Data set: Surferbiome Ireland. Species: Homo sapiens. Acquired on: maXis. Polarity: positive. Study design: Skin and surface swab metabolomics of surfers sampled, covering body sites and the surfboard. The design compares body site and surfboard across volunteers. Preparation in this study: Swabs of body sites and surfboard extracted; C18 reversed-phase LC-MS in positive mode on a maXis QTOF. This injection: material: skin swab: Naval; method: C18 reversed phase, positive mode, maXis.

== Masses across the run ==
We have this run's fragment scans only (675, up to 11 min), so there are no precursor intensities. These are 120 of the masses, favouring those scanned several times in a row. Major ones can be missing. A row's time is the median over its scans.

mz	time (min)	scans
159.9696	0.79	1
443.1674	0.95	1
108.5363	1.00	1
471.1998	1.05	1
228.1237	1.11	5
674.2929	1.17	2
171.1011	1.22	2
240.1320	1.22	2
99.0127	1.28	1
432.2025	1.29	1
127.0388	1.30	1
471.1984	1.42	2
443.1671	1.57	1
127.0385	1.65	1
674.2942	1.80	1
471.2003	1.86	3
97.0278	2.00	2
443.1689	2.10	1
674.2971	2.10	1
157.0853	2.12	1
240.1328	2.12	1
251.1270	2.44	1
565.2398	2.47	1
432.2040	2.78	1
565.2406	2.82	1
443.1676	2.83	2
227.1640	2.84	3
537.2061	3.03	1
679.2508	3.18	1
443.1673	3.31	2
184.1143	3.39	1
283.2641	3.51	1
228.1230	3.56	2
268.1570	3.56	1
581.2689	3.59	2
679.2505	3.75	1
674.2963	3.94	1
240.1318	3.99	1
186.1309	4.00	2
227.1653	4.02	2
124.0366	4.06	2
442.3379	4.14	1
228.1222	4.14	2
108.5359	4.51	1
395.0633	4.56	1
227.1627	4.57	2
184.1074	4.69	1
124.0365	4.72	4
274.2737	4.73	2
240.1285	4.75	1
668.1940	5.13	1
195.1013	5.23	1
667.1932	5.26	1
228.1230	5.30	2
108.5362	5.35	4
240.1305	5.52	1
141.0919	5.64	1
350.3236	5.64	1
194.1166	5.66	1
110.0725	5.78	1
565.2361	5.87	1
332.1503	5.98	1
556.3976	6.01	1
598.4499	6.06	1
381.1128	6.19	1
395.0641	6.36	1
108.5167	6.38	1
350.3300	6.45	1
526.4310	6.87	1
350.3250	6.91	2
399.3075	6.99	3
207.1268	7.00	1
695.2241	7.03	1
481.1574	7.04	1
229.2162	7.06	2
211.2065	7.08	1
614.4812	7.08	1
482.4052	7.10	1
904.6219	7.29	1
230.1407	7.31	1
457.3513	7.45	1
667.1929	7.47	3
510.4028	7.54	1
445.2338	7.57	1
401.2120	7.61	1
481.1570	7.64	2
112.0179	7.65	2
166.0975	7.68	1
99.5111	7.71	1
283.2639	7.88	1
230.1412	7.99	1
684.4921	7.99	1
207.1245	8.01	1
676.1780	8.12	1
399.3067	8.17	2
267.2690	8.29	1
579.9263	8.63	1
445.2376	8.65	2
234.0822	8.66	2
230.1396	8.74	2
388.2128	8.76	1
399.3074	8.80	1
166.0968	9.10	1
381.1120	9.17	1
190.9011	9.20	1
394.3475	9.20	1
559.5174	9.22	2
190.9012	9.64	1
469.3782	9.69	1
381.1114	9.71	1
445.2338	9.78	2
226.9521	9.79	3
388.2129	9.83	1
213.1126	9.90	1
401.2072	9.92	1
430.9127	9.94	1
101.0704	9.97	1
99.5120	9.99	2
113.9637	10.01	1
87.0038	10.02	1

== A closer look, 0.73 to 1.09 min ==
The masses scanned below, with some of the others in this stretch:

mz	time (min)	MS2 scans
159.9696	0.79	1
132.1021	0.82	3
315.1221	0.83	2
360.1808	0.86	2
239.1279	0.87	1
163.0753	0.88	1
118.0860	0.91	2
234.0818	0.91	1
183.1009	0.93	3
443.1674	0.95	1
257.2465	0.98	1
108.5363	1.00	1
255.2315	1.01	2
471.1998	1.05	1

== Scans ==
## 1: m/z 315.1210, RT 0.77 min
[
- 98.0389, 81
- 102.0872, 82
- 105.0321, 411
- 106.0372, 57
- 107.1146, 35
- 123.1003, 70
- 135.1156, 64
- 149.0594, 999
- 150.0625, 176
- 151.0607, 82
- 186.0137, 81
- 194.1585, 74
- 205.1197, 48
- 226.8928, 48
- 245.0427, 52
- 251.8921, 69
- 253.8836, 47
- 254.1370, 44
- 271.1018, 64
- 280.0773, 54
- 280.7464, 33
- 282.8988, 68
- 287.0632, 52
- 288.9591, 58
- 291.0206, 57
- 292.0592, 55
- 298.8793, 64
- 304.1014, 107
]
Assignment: Ion formula probably C16H20NaO5+.
Peak assignments:
105.0321 C5H6NaO+
149.0594 C9H9O2+
151.0607 C5H11O5+
245.0427 C11H10NaO5+

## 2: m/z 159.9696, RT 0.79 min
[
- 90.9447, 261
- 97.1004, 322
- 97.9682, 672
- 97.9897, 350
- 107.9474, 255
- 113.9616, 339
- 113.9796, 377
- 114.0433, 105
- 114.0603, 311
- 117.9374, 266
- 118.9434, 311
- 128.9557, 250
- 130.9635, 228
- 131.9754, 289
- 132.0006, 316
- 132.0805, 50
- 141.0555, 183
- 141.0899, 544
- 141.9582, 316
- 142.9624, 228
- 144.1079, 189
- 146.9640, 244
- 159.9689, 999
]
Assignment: Ion formula probably C4H2NO4S+. This spectrum alone may not be enough to confirm it. Much of the strong signal is not assigned to this ion.

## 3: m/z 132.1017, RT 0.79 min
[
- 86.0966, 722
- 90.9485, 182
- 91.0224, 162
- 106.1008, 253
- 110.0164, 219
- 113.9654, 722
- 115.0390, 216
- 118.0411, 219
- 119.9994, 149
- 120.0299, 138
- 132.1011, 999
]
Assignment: Ion C6H14NO2+, likely [M+H]+ of C6H13NO2; structure open.

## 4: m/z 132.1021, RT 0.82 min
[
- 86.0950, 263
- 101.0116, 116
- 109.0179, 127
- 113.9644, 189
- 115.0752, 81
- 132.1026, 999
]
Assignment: Ion formula probably C6H14NO2+. This scan alone may not settle the call.

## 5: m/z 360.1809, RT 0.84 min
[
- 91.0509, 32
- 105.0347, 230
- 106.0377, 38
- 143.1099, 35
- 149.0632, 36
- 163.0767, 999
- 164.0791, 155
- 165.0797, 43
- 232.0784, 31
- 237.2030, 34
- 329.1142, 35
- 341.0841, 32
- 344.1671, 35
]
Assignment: Composition C20H26NO5+; not identified further. This scan alone may not settle the call.

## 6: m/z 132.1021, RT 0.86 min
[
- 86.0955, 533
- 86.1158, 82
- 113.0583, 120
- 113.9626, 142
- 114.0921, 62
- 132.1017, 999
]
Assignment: Ion C6H14NO2+, likely [M+H]+ of C6H13NO2; structure open.
Peak assignments:
86.0955 C5H12N+
114.0921 C6H12NO+
132.1017 C6H14NO2+ (precursor)
Candidates for C6H13NO2 [M+H]+, with the chance of each:
Isoleucine, CCC(C)C(N)C(=O)O, p=0.22
Leucine, CC(C)CC(N)C(=O)O, p=0.04
none of these, p=0.74

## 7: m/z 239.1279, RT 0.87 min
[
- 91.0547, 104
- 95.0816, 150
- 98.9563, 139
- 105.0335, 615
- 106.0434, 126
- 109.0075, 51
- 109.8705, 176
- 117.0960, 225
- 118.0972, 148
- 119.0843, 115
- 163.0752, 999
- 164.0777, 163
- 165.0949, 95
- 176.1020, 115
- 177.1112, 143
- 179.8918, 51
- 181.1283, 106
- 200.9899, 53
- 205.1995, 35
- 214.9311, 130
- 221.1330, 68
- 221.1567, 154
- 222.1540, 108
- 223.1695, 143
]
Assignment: Ion formula probably C13H19O4+.

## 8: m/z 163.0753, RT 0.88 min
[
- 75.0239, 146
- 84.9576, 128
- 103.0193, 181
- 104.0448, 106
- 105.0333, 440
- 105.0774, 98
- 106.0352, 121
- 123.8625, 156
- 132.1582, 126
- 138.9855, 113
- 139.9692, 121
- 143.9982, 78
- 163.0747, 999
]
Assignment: Ion C10H11O2+, likely [M+H]+ of C10H10O2; structure open.

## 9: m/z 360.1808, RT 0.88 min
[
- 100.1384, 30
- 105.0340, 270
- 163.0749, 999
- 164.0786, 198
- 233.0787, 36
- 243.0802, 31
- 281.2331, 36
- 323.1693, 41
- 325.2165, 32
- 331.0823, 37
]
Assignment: Composition C20H26NO5+; not identified further. This scan alone may not settle the call.
Peak assignments:
105.0340 C7H5O+
163.0749 C10H11O2+

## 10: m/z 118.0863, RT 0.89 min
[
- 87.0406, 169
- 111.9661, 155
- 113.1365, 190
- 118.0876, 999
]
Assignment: Composition C5H12NO2+; not identified further.

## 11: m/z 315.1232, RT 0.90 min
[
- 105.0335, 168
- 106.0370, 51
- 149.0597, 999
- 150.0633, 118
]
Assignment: Ion C18H19O5+, likely [M+H]+ of C18H18O5; structure open. This scan alone may not settle the call.
Peak assignments:
105.0335 C7H5O+
149.0597 C9H9O2+
Candidates for C18H18O5 [M+H]+, with the chance of each:
Diethylene glycol dibenzoate, O=C(OCCOCCOC(=O)c1ccccc1)c1ccccc1, p=0.27
none of these, p=0.73

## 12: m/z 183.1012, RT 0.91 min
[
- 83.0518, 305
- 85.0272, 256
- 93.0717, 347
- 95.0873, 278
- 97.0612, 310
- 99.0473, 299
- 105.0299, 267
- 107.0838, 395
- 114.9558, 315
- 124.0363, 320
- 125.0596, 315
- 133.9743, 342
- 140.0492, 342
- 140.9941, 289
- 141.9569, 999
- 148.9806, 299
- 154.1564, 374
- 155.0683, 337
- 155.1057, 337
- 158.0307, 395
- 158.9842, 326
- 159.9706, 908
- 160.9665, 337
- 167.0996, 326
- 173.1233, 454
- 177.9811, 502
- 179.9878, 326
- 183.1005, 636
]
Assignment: Ion formula probably C10H15O3+. This scan alone may not settle the call. Much of the strong signal is not assigned to this ion.

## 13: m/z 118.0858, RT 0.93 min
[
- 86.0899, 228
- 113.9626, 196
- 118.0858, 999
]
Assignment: Ion formula probably C5H12NO2+. This scan alone may not settle the call.

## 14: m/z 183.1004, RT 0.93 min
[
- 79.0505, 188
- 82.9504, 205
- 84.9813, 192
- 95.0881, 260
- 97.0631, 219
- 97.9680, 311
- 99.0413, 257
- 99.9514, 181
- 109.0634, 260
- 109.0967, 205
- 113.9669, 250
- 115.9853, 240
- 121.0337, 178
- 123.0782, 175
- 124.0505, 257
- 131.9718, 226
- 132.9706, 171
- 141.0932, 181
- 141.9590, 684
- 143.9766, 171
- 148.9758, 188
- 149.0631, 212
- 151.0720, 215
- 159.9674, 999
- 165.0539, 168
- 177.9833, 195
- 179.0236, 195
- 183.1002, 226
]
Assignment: Ion formula probably C6H11N6O+. This scan alone may not settle the call. Much of the strong signal is not assigned to this ion.

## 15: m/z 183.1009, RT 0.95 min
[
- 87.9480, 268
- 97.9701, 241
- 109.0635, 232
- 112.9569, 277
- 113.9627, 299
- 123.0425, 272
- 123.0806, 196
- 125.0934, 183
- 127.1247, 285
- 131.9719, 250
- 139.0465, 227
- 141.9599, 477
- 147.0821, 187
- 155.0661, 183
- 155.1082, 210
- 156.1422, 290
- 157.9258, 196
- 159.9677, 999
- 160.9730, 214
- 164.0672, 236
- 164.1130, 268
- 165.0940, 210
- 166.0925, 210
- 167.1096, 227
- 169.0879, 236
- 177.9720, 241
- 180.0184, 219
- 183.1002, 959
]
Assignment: Ion formula probably C10H15O3+. This scan alone may not settle the call. Much of the strong signal is not assigned to this ion.

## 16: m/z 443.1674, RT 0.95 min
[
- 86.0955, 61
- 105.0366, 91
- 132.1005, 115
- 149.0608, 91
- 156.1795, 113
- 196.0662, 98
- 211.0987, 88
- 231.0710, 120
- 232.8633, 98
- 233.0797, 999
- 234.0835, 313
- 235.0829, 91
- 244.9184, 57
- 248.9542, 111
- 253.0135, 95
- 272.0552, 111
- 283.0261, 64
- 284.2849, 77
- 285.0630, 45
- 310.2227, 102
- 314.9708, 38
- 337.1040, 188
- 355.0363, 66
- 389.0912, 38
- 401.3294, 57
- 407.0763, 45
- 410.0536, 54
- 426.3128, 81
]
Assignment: Ion formula probably C22H28NaO8+. This scan alone may not settle the call.
Peak assignments:
337.1040 C18H18NaO5+

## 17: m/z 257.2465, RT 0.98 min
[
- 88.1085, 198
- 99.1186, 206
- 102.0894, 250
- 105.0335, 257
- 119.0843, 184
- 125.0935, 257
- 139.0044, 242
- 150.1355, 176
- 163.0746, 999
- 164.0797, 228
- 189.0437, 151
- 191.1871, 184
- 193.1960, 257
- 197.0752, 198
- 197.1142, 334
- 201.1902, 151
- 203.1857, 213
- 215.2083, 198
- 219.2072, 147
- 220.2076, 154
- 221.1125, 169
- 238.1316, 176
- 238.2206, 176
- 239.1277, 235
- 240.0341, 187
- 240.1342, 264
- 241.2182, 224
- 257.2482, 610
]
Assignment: Ion formula probably C16H33O2+. This scan alone may not settle the call. Much of the strong signal is not assigned to this ion.

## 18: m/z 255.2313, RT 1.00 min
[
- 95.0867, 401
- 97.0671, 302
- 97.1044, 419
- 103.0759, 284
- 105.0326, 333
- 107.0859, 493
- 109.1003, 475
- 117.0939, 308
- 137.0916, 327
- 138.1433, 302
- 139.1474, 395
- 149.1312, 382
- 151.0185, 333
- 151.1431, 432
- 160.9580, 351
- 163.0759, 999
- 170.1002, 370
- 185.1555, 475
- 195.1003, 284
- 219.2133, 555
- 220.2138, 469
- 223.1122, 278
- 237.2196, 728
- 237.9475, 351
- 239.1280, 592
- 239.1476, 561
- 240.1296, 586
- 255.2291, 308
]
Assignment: Ion formula probably C16H31O2+. This scan alone may not settle the call. Much of the strong signal is not assigned to this ion.

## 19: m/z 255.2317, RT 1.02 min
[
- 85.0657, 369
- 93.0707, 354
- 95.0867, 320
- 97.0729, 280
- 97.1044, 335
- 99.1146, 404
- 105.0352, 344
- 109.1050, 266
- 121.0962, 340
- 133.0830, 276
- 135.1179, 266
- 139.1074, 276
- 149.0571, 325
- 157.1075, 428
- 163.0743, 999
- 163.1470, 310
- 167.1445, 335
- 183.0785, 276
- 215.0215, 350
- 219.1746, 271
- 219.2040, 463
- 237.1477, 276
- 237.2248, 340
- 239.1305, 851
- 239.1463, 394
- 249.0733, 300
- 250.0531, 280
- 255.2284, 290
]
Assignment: Ion formula probably C16H31O2+. Much of the strong signal is not assigned to this ion.

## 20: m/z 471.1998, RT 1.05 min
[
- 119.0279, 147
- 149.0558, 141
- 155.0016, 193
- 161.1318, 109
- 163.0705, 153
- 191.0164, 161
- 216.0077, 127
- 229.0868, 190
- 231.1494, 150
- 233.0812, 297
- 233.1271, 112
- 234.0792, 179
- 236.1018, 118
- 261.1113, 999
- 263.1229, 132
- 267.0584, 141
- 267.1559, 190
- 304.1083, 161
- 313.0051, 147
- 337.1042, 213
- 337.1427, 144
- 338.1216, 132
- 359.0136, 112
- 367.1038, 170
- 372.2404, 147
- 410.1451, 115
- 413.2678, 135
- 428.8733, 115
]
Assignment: Ion formula probably C24H32NaO8+. This scan alone may not settle the call.
Peak assignments:
161.1318 C12H17+
191.0164 C4H8NaO7+
229.0868 C14H13O3+
233.0812 C13H13O4+
267.1559 C13H24NaO4+
337.1042 C18H18NaO5+

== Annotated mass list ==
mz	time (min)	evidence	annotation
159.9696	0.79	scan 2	tentatively C4H2NO4S+ (the spectrum may be mixed)
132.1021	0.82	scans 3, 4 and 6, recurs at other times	probably C6H13NO2 [M+H]+ (perhaps background, or a peak's tail)
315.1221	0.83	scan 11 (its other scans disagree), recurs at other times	probably C18H18O5 [M+H]+ (perhaps background, or a peak's tail)
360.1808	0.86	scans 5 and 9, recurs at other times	probably C20H26NO5+ (perhaps background, or a peak's tail)
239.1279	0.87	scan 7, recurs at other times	tentatively C13H19O4+ (perhaps background, or a peak's tail)
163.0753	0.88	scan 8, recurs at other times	probably C10H10O2 [M+H]+ (perhaps background, or a peak's tail)
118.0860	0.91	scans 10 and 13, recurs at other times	probably C5H12NO2+ (perhaps background, or a peak's tail)
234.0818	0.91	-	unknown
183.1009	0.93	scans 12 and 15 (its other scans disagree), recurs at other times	tentatively C10H15O3+ (the spectrum may be mixed) (perhaps background, or a peak's tail)
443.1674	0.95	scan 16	tentatively C22H28NaO8+
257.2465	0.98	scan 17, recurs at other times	tentatively C16H33O2+ (the spectrum may be mixed) (perhaps background, or a peak's tail)
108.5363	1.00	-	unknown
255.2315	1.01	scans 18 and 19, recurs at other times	tentatively C16H31O2+ (the spectrum may be mixed) (perhaps background, or a peak's tail)
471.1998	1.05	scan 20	tentatively C24H32NaO8+